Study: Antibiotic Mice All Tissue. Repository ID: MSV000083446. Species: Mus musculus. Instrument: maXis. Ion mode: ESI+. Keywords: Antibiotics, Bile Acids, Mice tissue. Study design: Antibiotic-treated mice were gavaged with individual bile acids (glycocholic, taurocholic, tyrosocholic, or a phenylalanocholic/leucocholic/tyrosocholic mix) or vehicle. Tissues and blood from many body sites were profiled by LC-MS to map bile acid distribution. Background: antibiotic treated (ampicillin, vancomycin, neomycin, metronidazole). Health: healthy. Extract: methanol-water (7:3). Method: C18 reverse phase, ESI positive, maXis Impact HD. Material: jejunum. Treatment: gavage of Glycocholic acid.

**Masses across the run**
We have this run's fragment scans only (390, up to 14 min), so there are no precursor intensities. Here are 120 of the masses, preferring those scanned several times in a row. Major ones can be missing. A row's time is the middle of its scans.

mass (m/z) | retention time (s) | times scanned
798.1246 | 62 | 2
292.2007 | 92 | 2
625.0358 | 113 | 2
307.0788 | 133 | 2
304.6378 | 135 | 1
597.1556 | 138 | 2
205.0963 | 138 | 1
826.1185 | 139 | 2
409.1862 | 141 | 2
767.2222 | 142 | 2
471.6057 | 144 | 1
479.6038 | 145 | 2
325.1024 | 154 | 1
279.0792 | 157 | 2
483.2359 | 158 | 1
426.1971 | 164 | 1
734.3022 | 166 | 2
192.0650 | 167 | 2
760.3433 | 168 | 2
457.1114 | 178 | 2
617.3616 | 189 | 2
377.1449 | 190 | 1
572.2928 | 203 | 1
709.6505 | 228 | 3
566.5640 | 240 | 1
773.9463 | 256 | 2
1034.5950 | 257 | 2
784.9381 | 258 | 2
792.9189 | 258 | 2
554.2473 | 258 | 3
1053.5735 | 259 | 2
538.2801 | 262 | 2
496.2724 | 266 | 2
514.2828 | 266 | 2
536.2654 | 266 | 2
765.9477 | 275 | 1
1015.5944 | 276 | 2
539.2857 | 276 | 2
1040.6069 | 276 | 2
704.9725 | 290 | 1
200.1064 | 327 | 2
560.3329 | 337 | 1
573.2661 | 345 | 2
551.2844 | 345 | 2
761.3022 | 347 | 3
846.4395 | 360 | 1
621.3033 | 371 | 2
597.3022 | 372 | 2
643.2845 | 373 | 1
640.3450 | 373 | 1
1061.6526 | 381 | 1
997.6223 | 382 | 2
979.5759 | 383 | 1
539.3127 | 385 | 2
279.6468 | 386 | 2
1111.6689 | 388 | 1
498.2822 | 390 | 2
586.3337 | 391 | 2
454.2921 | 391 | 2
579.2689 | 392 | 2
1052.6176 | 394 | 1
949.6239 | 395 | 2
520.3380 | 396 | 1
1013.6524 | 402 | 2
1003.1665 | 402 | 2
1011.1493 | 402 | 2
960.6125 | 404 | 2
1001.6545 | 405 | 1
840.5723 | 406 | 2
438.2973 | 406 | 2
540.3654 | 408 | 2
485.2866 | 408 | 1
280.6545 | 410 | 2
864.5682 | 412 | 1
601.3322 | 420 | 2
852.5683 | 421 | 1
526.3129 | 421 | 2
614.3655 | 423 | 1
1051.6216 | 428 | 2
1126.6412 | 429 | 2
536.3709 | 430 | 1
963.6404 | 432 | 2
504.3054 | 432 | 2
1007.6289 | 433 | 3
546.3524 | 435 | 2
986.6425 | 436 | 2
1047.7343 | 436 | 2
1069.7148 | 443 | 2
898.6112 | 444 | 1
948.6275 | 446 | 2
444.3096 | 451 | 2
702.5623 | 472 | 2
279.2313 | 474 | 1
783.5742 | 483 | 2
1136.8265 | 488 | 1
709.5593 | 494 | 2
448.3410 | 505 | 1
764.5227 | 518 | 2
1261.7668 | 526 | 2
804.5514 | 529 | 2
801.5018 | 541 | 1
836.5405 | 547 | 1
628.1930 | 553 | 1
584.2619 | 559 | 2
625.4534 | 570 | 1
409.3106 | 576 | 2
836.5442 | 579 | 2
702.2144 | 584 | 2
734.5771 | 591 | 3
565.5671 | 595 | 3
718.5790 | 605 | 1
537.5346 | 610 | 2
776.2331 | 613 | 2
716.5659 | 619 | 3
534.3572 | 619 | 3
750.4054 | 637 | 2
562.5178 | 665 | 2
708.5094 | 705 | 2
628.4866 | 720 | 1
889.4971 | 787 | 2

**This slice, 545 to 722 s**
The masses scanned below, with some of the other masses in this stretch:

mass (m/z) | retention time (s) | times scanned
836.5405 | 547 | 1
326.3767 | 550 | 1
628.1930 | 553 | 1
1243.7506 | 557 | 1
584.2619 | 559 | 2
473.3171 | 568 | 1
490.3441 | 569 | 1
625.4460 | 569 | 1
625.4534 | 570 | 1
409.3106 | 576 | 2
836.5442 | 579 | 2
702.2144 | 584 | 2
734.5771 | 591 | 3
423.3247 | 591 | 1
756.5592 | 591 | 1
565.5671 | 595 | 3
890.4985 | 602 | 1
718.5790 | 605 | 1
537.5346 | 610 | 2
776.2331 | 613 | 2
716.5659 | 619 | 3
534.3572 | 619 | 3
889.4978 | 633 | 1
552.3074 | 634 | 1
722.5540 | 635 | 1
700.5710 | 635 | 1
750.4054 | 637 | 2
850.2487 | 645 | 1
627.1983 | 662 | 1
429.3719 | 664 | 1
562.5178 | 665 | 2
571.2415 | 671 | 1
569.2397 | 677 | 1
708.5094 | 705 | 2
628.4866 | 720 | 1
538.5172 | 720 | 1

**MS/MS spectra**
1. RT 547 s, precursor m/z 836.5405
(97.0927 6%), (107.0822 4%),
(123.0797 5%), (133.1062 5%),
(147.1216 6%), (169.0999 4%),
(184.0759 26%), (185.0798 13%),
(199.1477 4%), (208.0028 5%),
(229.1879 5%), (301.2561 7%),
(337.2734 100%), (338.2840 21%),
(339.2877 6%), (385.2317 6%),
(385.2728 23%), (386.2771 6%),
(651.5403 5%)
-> Tentatively the lipid PS 40:6 (C46H78NO10P, [M+H]+). This scan alone may not settle the call. Estimated probability 0.63.
Assigned peaks:
- 123.0797 C8H11O+
- 169.0999 C13H13+
- 184.0759 C12H10NO+
- 185.0798 C9H13O4+
- 199.1477 C15H19+
- 337.2734 C21H37O3+
- 338.2840 C24H36N+
- 385.2317 C17H38O7P+
- 385.2728 C25H37O3+

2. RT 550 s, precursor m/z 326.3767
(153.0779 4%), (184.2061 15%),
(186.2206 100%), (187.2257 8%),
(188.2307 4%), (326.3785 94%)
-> Didecyl-dimethylammonium, CCCCCCCCCC[N+](C)(C)CCCCCCCCCC or a close isomer (C22H48N, [M]+). Estimated probability 0.95. Class: Organonitrogen compounds.
Assigned peaks:
- 184.2061 C12H26N+ (loss of C10H22)
- 186.2206 C12H28N+ (loss of C10H20)
- 326.3785 C22H48N+ (precursor)
Candidates for C22H48N [M]+, with the chance of each:
- 0.48 Didecyl-dimethylammonium, CCCCCCCCCC[N+](C)(C)CCCCCCCCCC
- 0.52 something else

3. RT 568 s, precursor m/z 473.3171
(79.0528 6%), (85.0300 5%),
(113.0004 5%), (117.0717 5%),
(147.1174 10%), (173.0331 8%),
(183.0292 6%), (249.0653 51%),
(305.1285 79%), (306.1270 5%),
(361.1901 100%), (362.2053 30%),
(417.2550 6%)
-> Likely formula C29H45O3P ([M+H]+, ion C29H46O3P+). Estimated probability 0.89. Class: Benzene and substituted derivatives.
Assigned peaks:
- 79.0528 C6H7+
- 249.0653 C13H14O3P+
- 305.1285 C17H22O3P+ (loss of C12H24)
- 361.1901 C21H30O3P+ (loss of C8H16)
- 417.2550 C25H38O3P+ (loss of C4H8)
Candidates for C29H45O3P [M+H]+, with the chance of each:
- 0.25 CC(C)(C)c1ccc(OP(C)(=O)Oc2ccc(C(C)(C)C)cc2C(C)(C)C)c(C(C)(C)C)c1
- 0.14 bis(2,4-ditert-butylphenyl) methyl phosphite, COP(Oc1ccc(C(C)(C)C)cc1C(C)(C)C)Oc1ccc(C(C)(C)C)cc1C(C)(C)C
- 0.11 Cc1cc(C(C)(C)C)c(OP(O)Oc2ccc(C(C)(C)C)cc2C(C)(C)C)c(C(C)(C)C)c1
- 0.50 something else

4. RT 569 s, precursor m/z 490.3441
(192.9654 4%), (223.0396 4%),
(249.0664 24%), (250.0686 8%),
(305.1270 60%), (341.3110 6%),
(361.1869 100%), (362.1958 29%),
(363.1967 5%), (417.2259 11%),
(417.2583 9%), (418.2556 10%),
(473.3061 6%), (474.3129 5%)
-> Elutes with scan 3, and together they fit one molecule, C29H45O3P, as [M+H]+ there and [M+NH4]+ here. So this ion is probably C29H49NO3P+.

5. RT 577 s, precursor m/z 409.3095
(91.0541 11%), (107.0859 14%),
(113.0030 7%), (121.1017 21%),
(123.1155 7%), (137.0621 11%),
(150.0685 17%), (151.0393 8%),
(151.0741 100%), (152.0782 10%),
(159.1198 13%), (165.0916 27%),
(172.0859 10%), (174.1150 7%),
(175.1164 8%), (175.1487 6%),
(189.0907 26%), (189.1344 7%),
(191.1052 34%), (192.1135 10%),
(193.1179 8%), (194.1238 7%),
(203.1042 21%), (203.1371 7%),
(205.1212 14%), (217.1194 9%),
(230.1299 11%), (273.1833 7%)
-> Tentative composition C28H41O2+. Estimated probability 0.79. Class: Prenol lipids.
Assigned peaks:
- 91.0541 C7H7+
- 107.0859 C8H11+
- 121.1017 C9H13+
- 123.1155 C9H15+
- 151.0741 C9H11O2+
- 189.0907 C12H13O2+
- 191.1052 C12H15O2+
- 205.1212 C13H17O2+
- 230.1299 C15H18O2+•
- 273.1833 C18H25O2+ (loss of C10H16)
Candidates, with the chance of each:
- 0.16 13'-Hydroxy-gamma-tocotrienol, CC(=CCCC(C)=CCCC(C)=CCCC1(C)CCc2cc(O)c(C)c(C)c2O1)CO as [M+H-H2O]+
- 0.14 CC(C)=CCCC(C)=CCCC(C)=CCCC1(C)C=Cc2cc(O)c(C)c(C)c2O1 as [M+H]+
- 0.12 CC(C)=CCCC(C)=CCCC(C)=CCCC(C)=CCC1=CC(=O)C(C)=C(C)C1=O as [M+H]+
- 0.58 something else

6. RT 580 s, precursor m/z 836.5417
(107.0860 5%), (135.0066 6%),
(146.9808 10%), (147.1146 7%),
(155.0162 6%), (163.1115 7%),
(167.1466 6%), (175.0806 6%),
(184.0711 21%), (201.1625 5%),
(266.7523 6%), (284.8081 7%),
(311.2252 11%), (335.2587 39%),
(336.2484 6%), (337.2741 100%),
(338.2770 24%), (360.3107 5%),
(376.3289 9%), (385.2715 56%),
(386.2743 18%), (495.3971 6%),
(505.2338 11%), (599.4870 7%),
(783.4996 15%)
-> Composition C46H79NO10P+; not identified further. Estimated probability 0.95. Class: Glycerophospholipids.
Assigned peaks:
- 107.0860 C8H11+
- 163.1115 C11H15O+
- 201.1625 C15H21+
- 337.2741 C21H37O3+
- 360.3107 C20H42NO4+
- 505.2338 C27H38O7P+
- 599.4870 C35H67O7+
- 783.4996 C42H74NO10P+•

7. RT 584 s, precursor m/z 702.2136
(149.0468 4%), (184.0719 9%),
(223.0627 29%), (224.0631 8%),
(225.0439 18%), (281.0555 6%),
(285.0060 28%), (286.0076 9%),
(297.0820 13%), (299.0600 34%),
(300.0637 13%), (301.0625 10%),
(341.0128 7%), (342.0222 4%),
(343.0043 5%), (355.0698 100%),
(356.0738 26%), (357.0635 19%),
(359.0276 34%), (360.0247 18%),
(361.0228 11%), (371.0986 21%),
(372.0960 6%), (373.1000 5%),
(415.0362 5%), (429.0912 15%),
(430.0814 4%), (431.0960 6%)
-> Likely siloxane background ion. Estimated probability 0.95.

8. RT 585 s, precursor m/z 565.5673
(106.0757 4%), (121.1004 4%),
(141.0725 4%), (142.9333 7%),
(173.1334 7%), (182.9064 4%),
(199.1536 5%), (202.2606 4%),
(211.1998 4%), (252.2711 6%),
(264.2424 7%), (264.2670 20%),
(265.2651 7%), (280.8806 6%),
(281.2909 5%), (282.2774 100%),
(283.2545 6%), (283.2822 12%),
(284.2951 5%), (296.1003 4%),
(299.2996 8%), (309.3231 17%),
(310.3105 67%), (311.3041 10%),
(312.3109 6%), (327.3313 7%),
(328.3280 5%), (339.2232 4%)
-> Tentatively N-[2-(hexadecanoylamino)ethyl]octadecanamide, CCCCCCCCCCCCCCCCCC(=O)NCCNC(=O)CCCCCCCCCCCCCCC or a related isomer (C36H72N2O2, [M+H]+). Estimated probability 0.70.
Assigned peaks:
- 264.2670 C18H34N+
- 282.2774 C18H36NO+
- 284.2951 C18H38NO+
- 309.3231 C20H41N2+
- 310.3105 C20H40NO+
- 311.3041 C19H39N2O+

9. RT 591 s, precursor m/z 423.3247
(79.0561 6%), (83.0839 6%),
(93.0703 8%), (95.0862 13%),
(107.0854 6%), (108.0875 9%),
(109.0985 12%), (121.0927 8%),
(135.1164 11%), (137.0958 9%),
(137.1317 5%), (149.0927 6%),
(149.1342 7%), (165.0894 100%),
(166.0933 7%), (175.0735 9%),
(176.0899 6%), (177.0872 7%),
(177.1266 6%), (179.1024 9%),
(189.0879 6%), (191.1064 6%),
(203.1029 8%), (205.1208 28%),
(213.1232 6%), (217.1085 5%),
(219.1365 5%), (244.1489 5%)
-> Composition C29H43O2+; not identified further. Estimated probability 0.92. Class: Prenol lipids.
Assigned peaks:
- 93.0703 C7H9+
- 95.0862 C7H11+
- 107.0854 C8H11+
- 135.1164 C10H15+
- 137.0958 C9H13O+
- 137.1317 C10H17+
- 165.0894 C10H13O2+
- 175.0735 C11H11O2+
- 177.1266 C12H17O+
- 191.1064 C12H15O2+
- 205.1208 C13H17O2+
- 219.1365 C14H19O2+

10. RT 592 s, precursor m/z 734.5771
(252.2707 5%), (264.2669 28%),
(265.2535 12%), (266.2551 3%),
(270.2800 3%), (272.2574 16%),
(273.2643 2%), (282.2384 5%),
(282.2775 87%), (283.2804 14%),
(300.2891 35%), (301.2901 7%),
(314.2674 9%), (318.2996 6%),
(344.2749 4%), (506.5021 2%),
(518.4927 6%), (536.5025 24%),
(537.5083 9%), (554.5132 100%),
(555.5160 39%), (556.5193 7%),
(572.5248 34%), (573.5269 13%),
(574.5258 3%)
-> Likely formula C40H79NO10 ([M+H]+, ion C40H80NO10+). Estimated probability 0.96. Class: Sphingolipids.
Assigned peaks:
- 264.2669 C18H34N+
- 272.2574 C16H34NO2+
- 282.2775 C18H36NO+
- 300.2891 C18H38NO2+
- 314.2674 C18H36NO3+
- 318.2996 C18H40NO3+
- 536.5025 C34H66NO3+ (loss of C6H14O7)
- 554.5132 C34H68NO4+ (loss of C6H12O6)
- 572.5248 C34H70NO5+ (loss of C6H10O5)

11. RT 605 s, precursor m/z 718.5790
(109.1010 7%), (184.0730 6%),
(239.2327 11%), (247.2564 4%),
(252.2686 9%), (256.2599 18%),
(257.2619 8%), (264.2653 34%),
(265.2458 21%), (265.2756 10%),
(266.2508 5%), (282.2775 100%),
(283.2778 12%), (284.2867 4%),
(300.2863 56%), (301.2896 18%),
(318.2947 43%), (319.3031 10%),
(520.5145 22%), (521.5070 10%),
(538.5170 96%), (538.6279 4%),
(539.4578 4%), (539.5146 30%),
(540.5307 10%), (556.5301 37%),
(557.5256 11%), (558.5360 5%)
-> Likely formula C40H79NO9 ([M+H]+, ion C40H80NO9+). Estimated probability 0.95. Class: Fatty Acyls.
Assigned peaks:
- 109.1010 C8H13+
- 252.2686 C17H34N+
- 282.2775 C18H36NO+
- 300.2863 C18H38NO2+
- 521.5070 C38H65+
- 538.5170 C34H68NO3+ (loss of C6H12O6)
- 539.5146 C38H67O+
- 540.5307 C34H70NO3+ (loss of C6H10O6)
- 556.5301 C34H70NO4+ (loss of C6H10O5)
- 557.5256 C38H69O2+

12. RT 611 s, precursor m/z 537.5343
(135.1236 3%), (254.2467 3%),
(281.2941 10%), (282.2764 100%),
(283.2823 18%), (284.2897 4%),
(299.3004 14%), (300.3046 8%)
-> Tentatively N-[2-(hexadecanoylamino)ethyl]hexadecanamide, CCCCCCCCCCCCCCCC(=O)NCCNC(=O)CCCCCCCCCCCCCCC or a related isomer (C34H68N2O2, [M+H]+). Estimated probability 0.68. Class: Fatty Acyls.
Assigned peaks:
- 281.2941 C18H37N2+
- 282.2764 C18H36NO+

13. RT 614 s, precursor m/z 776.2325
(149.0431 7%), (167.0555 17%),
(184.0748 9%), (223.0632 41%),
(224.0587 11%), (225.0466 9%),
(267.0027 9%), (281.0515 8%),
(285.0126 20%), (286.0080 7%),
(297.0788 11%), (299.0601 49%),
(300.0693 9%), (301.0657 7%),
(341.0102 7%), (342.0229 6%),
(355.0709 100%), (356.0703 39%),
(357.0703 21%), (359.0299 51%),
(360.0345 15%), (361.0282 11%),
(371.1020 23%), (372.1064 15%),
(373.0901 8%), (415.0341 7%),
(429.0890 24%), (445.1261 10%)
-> Likely siloxane background ion. Estimated probability 0.95.

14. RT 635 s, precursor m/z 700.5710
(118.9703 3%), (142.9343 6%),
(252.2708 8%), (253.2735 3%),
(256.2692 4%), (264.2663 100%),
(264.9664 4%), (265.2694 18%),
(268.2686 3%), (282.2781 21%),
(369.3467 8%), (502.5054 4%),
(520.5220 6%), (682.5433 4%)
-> HexCer 18:1;O2/16:0, C40H77NO8, [M+H]+; hexosylceramide by its class-specific fragments.
Assigned peaks:
- 264.2663 C18H34N+
- 282.2781 C18H36NO+

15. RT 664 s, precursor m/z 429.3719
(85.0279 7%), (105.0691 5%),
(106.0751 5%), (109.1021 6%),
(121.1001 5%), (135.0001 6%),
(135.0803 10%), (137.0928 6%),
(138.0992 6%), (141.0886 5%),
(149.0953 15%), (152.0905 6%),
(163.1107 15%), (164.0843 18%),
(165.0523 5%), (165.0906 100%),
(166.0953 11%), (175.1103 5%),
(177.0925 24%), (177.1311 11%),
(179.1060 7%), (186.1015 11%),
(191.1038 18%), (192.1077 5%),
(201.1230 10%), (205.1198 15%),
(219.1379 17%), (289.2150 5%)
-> Composition C29H49O2+; not identified further. Estimated probability 0.99.
Assigned peaks:
- 85.0279 C4H5O2+
- 105.0691 C8H9+
- 121.1001 C9H13+
- 135.0803 C9H11O+
- 149.0953 C10H13O+
- 163.1107 C11H15O+
- 165.0906 C10H13O2+
- 175.1103 C12H15O+
- 179.1060 C11H15O2+
- 219.1379 C14H19O2+
- 289.2150 C19H29O2+ (loss of C10H20)

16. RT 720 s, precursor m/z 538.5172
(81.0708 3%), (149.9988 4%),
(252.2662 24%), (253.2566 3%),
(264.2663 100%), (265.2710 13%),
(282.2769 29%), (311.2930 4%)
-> ceramide; Cer 18:1;O2/16:0; C34H67NO3; [M+H]+. Double-bond positions are not determined.
Assigned peaks:
- 252.2662 C17H34N+
- 264.2663 C18H34N+
- 282.2769 C18H36NO+

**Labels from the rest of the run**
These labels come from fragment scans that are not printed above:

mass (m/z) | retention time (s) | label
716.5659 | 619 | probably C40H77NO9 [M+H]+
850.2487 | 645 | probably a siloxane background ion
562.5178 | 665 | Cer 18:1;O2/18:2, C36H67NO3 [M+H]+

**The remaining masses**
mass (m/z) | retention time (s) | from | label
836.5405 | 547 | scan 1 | tentatively PS 40:6, C46H78NO10P [M+H]+
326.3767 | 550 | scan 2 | Didecyl-dimethylammonium or an isomer, C22H48N [M]+, usually a lab contaminant
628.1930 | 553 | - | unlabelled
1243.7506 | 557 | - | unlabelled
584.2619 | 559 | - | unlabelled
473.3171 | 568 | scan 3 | probably C29H45O3P [M+H]+
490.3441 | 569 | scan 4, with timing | probably [M+NH4]+ of the molecule that gives 473.3171 (C29H45O3P)
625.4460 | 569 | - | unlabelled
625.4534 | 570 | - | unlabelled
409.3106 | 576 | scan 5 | tentatively C28H41O2+
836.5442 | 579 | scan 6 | C46H79NO10P+
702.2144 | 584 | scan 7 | probably a siloxane background ion
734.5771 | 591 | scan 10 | probably C40H79NO10 [M+H]+
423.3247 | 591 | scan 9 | C29H43O2+
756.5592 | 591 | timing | probably [M+Na]+ of the molecule that gives 734.5771 (C40H79NO10)
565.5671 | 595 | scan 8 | tentatively N-[2-(hexadecanoylamino)ethyl]octadecanamide or an isomer, C36H72N2O2 [M+H]+, usually a lab contaminant
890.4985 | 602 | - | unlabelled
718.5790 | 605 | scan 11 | probably C40H79NO9 [M+H]+
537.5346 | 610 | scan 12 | tentatively N-[2-(hexadecanoylamino)ethyl]hexadecanamide or an isomer, C34H68N2O2 [M+H]+, usually a lab contaminant
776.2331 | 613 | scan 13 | probably a siloxane background ion
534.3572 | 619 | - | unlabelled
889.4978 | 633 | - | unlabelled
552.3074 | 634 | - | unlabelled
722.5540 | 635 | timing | probably [M+Na]+ of the molecule that gives 700.5710 (HexCer 18:1;O2/16:0)
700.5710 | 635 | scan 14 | HexCer 18:1;O2/16:0, C40H77NO8 [M+H]+
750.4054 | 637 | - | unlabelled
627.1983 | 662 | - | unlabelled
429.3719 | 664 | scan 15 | C29H49O2+
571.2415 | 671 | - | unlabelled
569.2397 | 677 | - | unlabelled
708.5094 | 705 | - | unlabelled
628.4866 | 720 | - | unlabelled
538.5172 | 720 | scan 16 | Cer 18:1;O2/16:0, C34H67NO3 [M+H]+

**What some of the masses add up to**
- At 568 s, 2 masses probably come from one molecule, C29H45O3P: 473.3171 [M+H]+ and 490.3441 [M+NH4]+.
- At 591 s, 2 masses probably come from one molecule, C40H79NO10: 734.5771 [M+H]+ and 756.5592 [M+Na]+.
- At 635 s, 2 masses probably come from one molecule, HexCer 18:1;O2/16:0 (C40H77NO8): 700.5710 [M+H]+ and 722.5540 [M+Na]+.